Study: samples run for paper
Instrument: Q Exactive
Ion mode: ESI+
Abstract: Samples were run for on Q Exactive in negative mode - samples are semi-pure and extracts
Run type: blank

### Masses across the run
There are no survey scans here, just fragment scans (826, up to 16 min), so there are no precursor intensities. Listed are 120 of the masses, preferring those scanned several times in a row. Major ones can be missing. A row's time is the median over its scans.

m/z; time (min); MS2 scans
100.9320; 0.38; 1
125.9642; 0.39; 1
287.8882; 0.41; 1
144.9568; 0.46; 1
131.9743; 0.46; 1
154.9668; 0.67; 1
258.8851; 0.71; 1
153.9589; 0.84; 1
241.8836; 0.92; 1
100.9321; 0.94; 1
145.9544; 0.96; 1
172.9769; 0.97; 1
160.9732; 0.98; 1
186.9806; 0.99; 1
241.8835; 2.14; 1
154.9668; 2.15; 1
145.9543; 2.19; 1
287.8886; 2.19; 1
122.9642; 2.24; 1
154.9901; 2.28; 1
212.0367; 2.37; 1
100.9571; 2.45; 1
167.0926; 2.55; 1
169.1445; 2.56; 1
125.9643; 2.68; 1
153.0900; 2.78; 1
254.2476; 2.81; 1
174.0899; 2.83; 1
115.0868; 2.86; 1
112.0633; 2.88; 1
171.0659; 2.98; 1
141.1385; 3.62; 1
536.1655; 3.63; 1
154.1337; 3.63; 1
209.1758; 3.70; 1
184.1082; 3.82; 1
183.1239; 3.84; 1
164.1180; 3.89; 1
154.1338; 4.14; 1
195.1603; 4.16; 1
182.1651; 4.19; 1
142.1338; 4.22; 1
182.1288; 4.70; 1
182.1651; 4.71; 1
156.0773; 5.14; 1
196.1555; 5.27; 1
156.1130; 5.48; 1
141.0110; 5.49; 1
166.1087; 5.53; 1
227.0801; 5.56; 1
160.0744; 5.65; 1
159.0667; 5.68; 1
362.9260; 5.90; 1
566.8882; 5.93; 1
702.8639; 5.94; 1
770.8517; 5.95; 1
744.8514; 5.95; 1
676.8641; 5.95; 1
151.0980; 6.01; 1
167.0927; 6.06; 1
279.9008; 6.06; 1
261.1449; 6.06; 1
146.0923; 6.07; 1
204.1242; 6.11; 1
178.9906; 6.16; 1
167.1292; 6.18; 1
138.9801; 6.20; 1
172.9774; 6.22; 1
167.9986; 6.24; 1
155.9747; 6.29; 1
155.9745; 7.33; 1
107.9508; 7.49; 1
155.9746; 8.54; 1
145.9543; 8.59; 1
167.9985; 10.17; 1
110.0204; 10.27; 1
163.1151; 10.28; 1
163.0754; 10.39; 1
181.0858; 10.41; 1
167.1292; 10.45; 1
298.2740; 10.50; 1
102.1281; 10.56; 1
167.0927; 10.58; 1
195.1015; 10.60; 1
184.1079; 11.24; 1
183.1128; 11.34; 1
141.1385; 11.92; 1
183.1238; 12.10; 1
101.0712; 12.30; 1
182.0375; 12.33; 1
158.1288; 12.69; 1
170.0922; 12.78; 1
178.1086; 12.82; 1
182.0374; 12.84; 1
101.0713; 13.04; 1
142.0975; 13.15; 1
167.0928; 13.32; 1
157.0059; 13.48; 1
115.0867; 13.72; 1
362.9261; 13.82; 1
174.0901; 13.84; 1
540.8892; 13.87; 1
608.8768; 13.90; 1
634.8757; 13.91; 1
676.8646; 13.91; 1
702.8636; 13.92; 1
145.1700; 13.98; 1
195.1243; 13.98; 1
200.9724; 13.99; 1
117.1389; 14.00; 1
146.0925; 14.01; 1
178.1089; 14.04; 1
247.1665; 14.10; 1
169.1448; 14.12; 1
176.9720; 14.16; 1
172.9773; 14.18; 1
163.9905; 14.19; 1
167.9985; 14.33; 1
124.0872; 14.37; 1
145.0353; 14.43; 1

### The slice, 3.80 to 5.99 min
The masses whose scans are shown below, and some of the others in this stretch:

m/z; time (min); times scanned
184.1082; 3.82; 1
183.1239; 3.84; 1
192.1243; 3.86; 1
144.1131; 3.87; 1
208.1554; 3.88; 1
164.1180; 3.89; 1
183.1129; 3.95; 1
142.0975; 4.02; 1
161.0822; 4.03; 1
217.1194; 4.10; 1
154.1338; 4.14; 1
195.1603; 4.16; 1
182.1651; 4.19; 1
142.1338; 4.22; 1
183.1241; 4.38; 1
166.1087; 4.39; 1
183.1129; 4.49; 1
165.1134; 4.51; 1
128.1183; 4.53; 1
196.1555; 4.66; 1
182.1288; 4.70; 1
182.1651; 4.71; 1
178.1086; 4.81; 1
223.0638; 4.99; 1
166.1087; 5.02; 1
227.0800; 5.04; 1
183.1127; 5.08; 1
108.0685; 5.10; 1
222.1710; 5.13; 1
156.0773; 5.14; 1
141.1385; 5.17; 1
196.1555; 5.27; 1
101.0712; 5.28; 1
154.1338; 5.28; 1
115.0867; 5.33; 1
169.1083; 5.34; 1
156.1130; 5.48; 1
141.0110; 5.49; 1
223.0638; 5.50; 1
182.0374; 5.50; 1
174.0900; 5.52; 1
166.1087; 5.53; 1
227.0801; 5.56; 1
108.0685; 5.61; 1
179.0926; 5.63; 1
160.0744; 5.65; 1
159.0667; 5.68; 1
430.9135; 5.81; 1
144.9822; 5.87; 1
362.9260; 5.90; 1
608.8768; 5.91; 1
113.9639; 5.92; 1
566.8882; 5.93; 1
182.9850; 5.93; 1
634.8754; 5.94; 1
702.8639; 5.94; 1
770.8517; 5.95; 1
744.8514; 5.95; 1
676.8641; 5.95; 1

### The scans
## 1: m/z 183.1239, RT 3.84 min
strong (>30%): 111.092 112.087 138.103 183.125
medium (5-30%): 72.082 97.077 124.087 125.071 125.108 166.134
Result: Best ion formula, uncertain: C8H15N4O+.
Assigned peaks:
183.125 C8H15N4O+ precursor
138.103 C7H12N3+ (CH3NO lost)
125.108 C7H13N2+ (CH2N2O lost)
125.071 C6H9N2O+ (C2H6N2 lost)
124.087 C6H10N3+ (C2H5NO lost)
112.087 C5H10N3+ (C3H5NO lost)
111.092 C6H11N2+ (C2H4N2O lost)
97.077 C5H9N2+ (C3H6N2O lost)
72.082 C4H10N+ (C4H5N3O lost)

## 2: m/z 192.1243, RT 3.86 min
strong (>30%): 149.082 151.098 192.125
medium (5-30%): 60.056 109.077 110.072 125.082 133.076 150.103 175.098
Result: Ion formula C9H14N5+; adduct and structure open.
Assigned peaks:
192.125 C9H14N5+ precursor
175.098 C9H11N4+ (NH3 lost)
151.098 C7H11N4+ (C2H3N lost)
150.103 C8H12N3+ (CH2N2 lost)
149.082 C7H9N4+ (C2H5N lost)
133.076 C8H9N2+ (CH5N3 lost)
125.082 C5H9N4+ (C4H5N lost)
110.072 C5H8N3+ (C4H6N2 lost)
109.077 C6H9N2+ (C3H5N3 lost)

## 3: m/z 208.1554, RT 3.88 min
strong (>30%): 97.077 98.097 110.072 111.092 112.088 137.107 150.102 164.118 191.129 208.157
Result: Ion formula C10H18N5+; adduct and structure open.
Assigned peaks:
208.157 C10H18N5+ precursor
191.129 C10H15N4+ (NH3 lost)
164.118 C9H14N3+ (CH4N2 lost)
150.102 C8H12N3+ (C2H6N2 lost)
137.107 C8H13N2+ (C2H5N3 lost)
112.088 C5H10N3+ (C5H8N2 lost)
111.092 C6H11N2+ (C4H7N3 lost)
110.072 C5H8N3+ (C5H10N2 lost)
98.097 C6H12N+ (C4H6N4 lost)
97.077 C5H9N2+ (C5H9N3 lost)

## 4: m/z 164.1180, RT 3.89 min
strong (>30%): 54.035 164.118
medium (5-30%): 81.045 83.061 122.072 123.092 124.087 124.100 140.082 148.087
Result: Ion formula C9H14N3+; adduct and structure open.
Assigned peaks:
164.118 C9H14N3+ precursor
148.087 C8H10N3+ (CH4 lost)
124.087 C6H10N3+ (C3H4 lost)
123.092 C7H11N2+ (C2H3N lost)
122.072 C6H8N3+ (C3H6 lost)
83.061 C4H7N2+ (C5H7N lost)
81.045 C4H5N2+ (C5H9N lost)
54.035 C3H4N+ (C6H10N2 lost)

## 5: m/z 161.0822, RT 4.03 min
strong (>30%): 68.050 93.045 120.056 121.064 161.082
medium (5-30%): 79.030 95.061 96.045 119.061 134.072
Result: Ion formula C8H9N4+; adduct and structure open.
Assigned peaks:
161.082 C8H9N4+ precursor
134.072 C7H8N3+ (HCN lost)
120.056 C6H6N3+ (C2H3N lost)
119.061 C7H7N2+ (CH2N2 lost)
95.061 C5H7N2+ (C3H2N2 lost)
93.045 C5H5N2+ (C3H4N2 lost)
79.030 C4H3N2+ (C4H6N2 lost)
68.050 C4H6N+ (C4H3N3 lost)

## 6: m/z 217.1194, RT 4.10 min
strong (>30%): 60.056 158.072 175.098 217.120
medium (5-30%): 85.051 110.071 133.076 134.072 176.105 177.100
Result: Ion C10H13N6+, likely [M+H]+ of C10H12N6; structure open.
Assigned peaks:
217.120 C10H13N6+ precursor
175.098 C9H11N4+ (CH2N2 lost)
158.072 C9H8N3+ (CH5N3 lost)
134.072 C7H8N3+ (C3H5N3 lost)
133.076 C8H9N2+ (C2H4N4 lost)
110.071 C5H8N3+ (C5H5N3 lost)

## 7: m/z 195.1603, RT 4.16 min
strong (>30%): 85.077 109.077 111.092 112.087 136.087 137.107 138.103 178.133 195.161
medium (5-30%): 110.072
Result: Best ion formula, uncertain: C10H19N4+.
Assigned peaks:
195.161 C10H19N4+ precursor
178.133 C10H16N3+ (NH3 lost)
138.103 C7H12N3+ (C3H7N lost)
137.107 C8H13N2+ (C2H6N2 lost)
136.087 C7H10N3+ (C3H9N lost)
112.087 C5H10N3+ (C5H9N lost)
111.092 C6H11N2+ (C4H8N2 lost)
110.072 C5H8N3+ (C5H11N lost)
109.077 C6H9N2+ (C4H10N2 lost)
85.077 C4H9N2+ (C6H10N2 lost)

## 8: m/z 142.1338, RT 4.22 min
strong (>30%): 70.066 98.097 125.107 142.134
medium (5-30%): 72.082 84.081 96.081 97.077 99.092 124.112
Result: Ion C7H16N3+, likely [M+H]+ of C7H15N3; structure open.
Assigned peaks:
142.134 C7H16N3+ precursor
125.107 C7H13N2+ (NH3 lost)
99.092 C5H11N2+ (C2H5N lost)
98.097 C6H12N+ (CH4N2 lost)
97.077 C5H9N2+ (C2H7N lost)
96.081 C6H10N+ (CH6N2 lost)
84.081 C5H10N+ (C2H6N2 lost)
72.082 C4H10N+ (C3H6N2 lost)
70.066 C4H8N+ (C3H8N2 lost)

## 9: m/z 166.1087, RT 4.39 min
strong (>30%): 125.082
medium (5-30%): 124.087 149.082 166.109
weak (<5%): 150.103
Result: Ion formula C7H12N5+; adduct and structure open.
Assigned peaks:
166.109 C7H12N5+ precursor
149.082 C7H9N4+ (NH3 lost)
125.082 C5H9N4+ (C2H3N lost)
124.087 C6H10N3+ (CH2N2 lost)

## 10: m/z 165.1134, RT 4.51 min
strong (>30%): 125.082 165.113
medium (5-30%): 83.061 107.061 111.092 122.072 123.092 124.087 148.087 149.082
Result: Ion formula C8H13N4+; adduct and structure open.
Assigned peaks:
165.113 C8H13N4+ precursor
149.082 C7H9N4+ (CH4 lost)
148.087 C8H10N3+ (NH3 lost)
125.082 C5H9N4+ (C3H4 lost)
124.087 C6H10N3+ (C2H3N lost)
123.092 C7H11N2+ (CH2N2 lost)
122.072 C6H8N3+ (C2H5N lost)
111.092 C6H11N2+ (C2H2N2 lost)
107.061 C6H7N2+ (C2H6N2 lost)
83.061 C4H7N2+ (C4H6N2 lost)

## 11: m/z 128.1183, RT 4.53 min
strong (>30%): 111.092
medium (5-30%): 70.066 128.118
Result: Ion formula C6H14N3+; adduct and structure open.
Candidates for C6H13N3 [M+H]+, with the chance of each:
(2-methyl-1,4,5,6-tetrahydropyrimidin-6-yl)methanamine, CC1=NCCC(CN)N1: 0.06
3-(3-aminopropylamino)propanenitrile, N#CCCNCCCN: 0.06
none of these: 0.88
Assigned peaks:
128.118 C6H14N3+ precursor
111.092 C6H11N2+ (NH3 lost)
70.066 C4H8N+ (C2H6N2 lost)

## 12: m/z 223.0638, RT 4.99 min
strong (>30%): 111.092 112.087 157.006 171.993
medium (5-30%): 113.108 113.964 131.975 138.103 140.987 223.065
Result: Reads as iron adduct ion (FeC8H18NONa+).

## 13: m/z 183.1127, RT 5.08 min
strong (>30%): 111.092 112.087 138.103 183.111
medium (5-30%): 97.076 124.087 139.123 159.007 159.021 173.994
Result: Ion C9H15N2O2+, likely [M+H]+ of C9H14N2O2; structure open.
Assigned peaks:
139.123 C8H15N2+ (CO2 lost)
111.092 C6H11N2+ (C3H4O2 lost)
97.076 C5H9N2+ (C4H6O2 lost)

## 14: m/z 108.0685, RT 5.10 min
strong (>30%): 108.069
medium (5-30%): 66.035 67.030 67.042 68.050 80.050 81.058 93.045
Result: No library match. No formula scored well. Precursor loses HCN to 81.058. By mass alone: 68.050 C4H6N+, 67.030 C3H3N2+, 66.035 C4H4N+.

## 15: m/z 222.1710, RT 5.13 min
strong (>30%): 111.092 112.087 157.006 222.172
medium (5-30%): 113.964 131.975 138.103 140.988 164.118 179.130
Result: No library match. No formula scored well.

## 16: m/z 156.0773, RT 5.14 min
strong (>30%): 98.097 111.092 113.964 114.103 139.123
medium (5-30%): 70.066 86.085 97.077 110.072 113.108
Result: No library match. No formula scored well. Precursor loses CH2O2 to 110.072. By mass alone: 70.066 C4H8N+. Commonly read as 70.066 (proline immonium), though other structures fit.

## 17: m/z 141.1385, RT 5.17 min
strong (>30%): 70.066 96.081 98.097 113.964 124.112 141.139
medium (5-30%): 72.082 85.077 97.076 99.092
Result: Ion C8H17N2+, likely [M+H]+ of C8H16N2; structure open.
Assigned peaks:
141.139 C8H17N2+ precursor
124.112 C8H14N+ (NH3 lost)
99.092 C5H11N2+ (C3H6 lost)
98.097 C6H12N+ (C2H5N lost)
97.076 C5H9N2+ (C3H8 lost)
96.081 C6H10N+ (C2H7N lost)
85.077 C4H9N2+ (C4H8 lost)
72.082 C4H10N+ (C4H7N lost)
70.066 C4H8N+ (C4H9N lost)

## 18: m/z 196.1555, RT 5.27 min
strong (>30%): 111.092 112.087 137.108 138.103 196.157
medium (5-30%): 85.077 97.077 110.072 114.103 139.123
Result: Best ion formula, uncertain: C9H18N5+.
Assigned peaks:
196.157 C9H18N5+ precursor
139.123 C8H15N2+ (CH3N3 lost)
138.103 C7H12N3+ (C2H6N2 lost)
137.108 C8H13N2+ (CH5N3 lost)
114.103 C5H12N3+ (C4H6N2 lost)
112.087 C5H10N3+ (C4H8N2 lost)
111.092 C6H11N2+ (C3H7N3 lost)
110.072 C5H8N3+ (C4H10N2 lost)
97.077 C5H9N2+ (C4H9N3 lost)
85.077 C4H9N2+ (C5H9N3 lost)

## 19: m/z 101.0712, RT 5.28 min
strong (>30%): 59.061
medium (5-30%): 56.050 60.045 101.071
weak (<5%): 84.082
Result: Ion C4H9N2O+, likely [M+H]+ of C4H8N2O; structure open.
Assigned peaks:
101.071 C4H9N2O+ precursor
60.045 C2H6NO+ (C2H3N lost)
59.061 C2H7N2+ (C2H2O lost)
56.050 C3H6N+ (CH3NO lost)

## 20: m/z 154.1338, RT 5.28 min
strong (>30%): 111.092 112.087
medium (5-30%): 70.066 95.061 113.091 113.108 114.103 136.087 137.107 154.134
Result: Ion C8H16N3+, likely [M+H]+ of C8H15N3; structure open.
Assigned peaks:
154.134 C8H16N3+ precursor
137.107 C8H13N2+ (NH3 lost)
114.103 C5H12N3+ (C3H4 lost)
113.108 C6H13N2+ (C2H3N lost)
112.087 C5H10N3+ (C3H6 lost)
111.092 C6H11N2+ (C2H5N lost)
95.061 C5H7N2+ (C3H9N lost)
70.066 C4H8N+ (C4H8N2 lost)

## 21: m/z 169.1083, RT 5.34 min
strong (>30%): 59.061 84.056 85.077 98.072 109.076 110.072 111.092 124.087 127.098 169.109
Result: Ion formula C7H13N4O+; adduct and structure open.
Assigned peaks:
169.109 C7H13N4O+ precursor
127.098 C5H11N4+ (C2H2O lost)
124.087 C6H10N3+ (CH3NO lost)
111.092 C6H11N2+ (CH2N2O lost)
110.072 C5H8N3+ (C2H5NO lost)
109.076 C6H9N2+ (CH4N2O lost)
98.072 C4H8N3+ (C3H5NO lost)
85.077 C4H9N2+ (C3H4N2O lost)
84.056 C3H6N3+ (C4H7NO lost)
59.061 C2H7N2+ (C5H6N2O lost)

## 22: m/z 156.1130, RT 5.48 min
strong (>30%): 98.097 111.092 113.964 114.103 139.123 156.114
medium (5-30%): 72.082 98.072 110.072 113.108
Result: Ion C7H14N3O+, likely [M+H]+ of C7H13N3O; structure open.
Assigned peaks:
156.114 C7H14N3O+ precursor
114.103 C5H12N3+ (C2H2O lost)
113.108 C6H13N2+ (HNCO lost)
111.092 C6H11N2+ (CH3NO lost)
110.072 C5H8N3+ (C2H6O lost)
98.097 C6H12N+ (CH2N2O lost)
98.072 C4H8N3+ (C3H6O lost)
72.082 C4H10N+ (C3H4N2O lost)

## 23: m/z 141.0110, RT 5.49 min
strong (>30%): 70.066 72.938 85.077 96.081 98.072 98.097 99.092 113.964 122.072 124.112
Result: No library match. No formula scored well.

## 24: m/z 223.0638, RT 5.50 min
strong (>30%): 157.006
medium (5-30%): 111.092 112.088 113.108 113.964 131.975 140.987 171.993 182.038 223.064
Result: Reads as iron adduct ion (FeC8H18NONa+).

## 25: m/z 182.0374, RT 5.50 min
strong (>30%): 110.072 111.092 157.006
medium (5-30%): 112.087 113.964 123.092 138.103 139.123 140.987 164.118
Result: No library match. No formula scored well.

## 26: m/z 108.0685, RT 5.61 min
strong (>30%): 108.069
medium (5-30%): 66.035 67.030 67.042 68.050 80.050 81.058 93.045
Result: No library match. No formula scored well. Precursor loses HCN to 81.058. By mass alone: 67.030 C3H3N2+, 66.035 C4H4N+.

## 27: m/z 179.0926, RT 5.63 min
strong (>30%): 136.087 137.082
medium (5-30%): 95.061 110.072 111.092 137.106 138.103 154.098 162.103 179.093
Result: Ion C8H11N4O+, likely [M+H]+ of C8H10N4O; structure open.
Assigned peaks:
179.093 C8H11N4O+ precursor
137.082 C6H9N4+ (C2H2O lost)
136.087 C7H10N3+ (HNCO lost)
111.092 C6H11N2+ (C2N2O lost)
110.072 C5H8N3+ (C3H3NO lost)
95.061 C5H7N2+ (C3H4N2O lost)

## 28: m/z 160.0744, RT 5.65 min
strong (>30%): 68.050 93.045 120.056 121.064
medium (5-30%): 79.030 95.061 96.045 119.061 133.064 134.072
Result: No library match. No formula scored well. Precursor loses HCN to 133.064. By mass alone: 68.050 C4H6N+.

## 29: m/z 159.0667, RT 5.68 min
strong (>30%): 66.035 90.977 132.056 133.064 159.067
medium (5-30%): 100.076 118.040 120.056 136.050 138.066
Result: Ion formula C8H7N4+; adduct and structure open.
Assigned peaks:
159.067 C8H7N4+ precursor
132.056 C7H6N3+ (HCN lost)
120.056 C6H6N3+ (C2HN lost)
118.040 C6H4N3+ (C2H3N lost)
66.035 C4H4N+ (C4H3N3 lost)

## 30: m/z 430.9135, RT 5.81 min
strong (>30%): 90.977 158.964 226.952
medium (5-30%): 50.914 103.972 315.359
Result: Likely salt cluster ion.

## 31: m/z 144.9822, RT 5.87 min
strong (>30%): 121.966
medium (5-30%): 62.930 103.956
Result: Likely inorganic or metal-containing ion.

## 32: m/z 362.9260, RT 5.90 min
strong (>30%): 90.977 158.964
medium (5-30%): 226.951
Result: Likely salt cluster ion.

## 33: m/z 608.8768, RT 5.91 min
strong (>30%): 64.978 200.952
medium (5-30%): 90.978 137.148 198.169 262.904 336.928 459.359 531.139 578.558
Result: Likely inorganic or metal-containing ion.

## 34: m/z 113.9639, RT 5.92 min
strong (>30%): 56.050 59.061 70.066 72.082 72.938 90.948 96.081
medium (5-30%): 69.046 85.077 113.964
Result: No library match. No formula scored well.

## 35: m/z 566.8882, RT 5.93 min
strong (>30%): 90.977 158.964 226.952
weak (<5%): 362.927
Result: Likely salt cluster ion.

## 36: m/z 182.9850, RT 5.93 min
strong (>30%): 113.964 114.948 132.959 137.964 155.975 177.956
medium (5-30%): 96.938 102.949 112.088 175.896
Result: Likely inorganic or metal-containing ion.

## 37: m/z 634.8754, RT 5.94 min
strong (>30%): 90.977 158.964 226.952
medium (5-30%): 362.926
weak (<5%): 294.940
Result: Likely salt cluster ion.

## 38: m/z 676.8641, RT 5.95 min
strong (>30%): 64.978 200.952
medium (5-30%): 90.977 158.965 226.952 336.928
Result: Likely inorganic or metal-containing ion.

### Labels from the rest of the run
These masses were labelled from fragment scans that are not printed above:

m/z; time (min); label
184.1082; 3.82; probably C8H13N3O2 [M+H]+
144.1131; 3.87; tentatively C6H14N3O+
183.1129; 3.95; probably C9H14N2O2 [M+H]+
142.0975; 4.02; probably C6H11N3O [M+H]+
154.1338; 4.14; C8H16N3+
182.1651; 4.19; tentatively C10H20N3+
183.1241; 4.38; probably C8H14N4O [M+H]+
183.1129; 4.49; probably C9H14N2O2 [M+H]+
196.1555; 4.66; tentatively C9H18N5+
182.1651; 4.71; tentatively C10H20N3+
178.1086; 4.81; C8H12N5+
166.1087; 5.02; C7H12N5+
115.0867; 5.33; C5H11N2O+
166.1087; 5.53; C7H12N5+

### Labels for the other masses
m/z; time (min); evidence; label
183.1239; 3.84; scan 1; tentatively C8H15N4O+
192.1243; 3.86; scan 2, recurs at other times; C9H14N5+ (perhaps background, or a peak's tail)
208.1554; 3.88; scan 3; C10H18N5+
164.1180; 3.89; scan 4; C9H14N3+
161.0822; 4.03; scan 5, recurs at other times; C8H9N4+ (perhaps background, or a peak's tail)
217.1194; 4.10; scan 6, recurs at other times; probably C10H12N6 [M+H]+ (perhaps background, or a peak's tail)
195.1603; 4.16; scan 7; tentatively C10H19N4+
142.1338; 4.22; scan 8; probably C7H15N3 [M+H]+
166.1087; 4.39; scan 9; C7H12N5+
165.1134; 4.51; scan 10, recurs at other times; C8H13N4+ (perhaps background, or a peak's tail)
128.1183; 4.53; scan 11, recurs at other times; C6H14N3+ (perhaps background, or a peak's tail)
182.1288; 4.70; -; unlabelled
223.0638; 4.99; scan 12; probably an iron adduct ion
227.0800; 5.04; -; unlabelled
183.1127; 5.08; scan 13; probably C9H14N2O2 [M+H]+
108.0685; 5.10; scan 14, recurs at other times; unlabelled (perhaps background, or a peak's tail)
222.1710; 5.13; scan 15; unlabelled
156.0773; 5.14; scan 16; unlabelled
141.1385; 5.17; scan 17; probably C8H16N2 [M+H]+
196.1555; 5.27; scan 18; tentatively C9H18N5+
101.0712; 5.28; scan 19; probably C4H8N2O [M+H]+
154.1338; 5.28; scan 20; probably C8H15N3 [M+H]+
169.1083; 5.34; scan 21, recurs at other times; C7H13N4O+ (perhaps background, or a peak's tail)
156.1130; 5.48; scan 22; probably C7H13N3O [M+H]+
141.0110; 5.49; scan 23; unlabelled
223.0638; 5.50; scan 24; probably an iron adduct ion
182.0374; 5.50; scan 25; unlabelled
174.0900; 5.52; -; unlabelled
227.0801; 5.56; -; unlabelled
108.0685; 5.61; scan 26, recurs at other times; unlabelled (perhaps background, or a peak's tail)
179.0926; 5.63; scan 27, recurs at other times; probably C8H10N4O [M+H]+ (perhaps background, or a peak's tail)
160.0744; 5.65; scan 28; unlabelled
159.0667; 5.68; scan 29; C8H7N4+
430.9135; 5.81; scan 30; probably a salt cluster ion
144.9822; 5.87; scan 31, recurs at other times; probably an inorganic or metal-containing ion (perhaps background, or a peak's tail)
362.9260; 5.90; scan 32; probably a salt cluster ion
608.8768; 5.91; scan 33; probably an inorganic or metal-containing ion
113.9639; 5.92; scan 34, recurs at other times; unlabelled (perhaps background, or a peak's tail)
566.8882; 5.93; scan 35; probably a salt cluster ion
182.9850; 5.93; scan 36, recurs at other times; probably an inorganic or metal-containing ion (perhaps background, or a peak's tail)
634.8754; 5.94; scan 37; probably a salt cluster ion
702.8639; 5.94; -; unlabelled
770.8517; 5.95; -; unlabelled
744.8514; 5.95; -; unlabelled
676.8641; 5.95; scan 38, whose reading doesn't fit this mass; unlabelled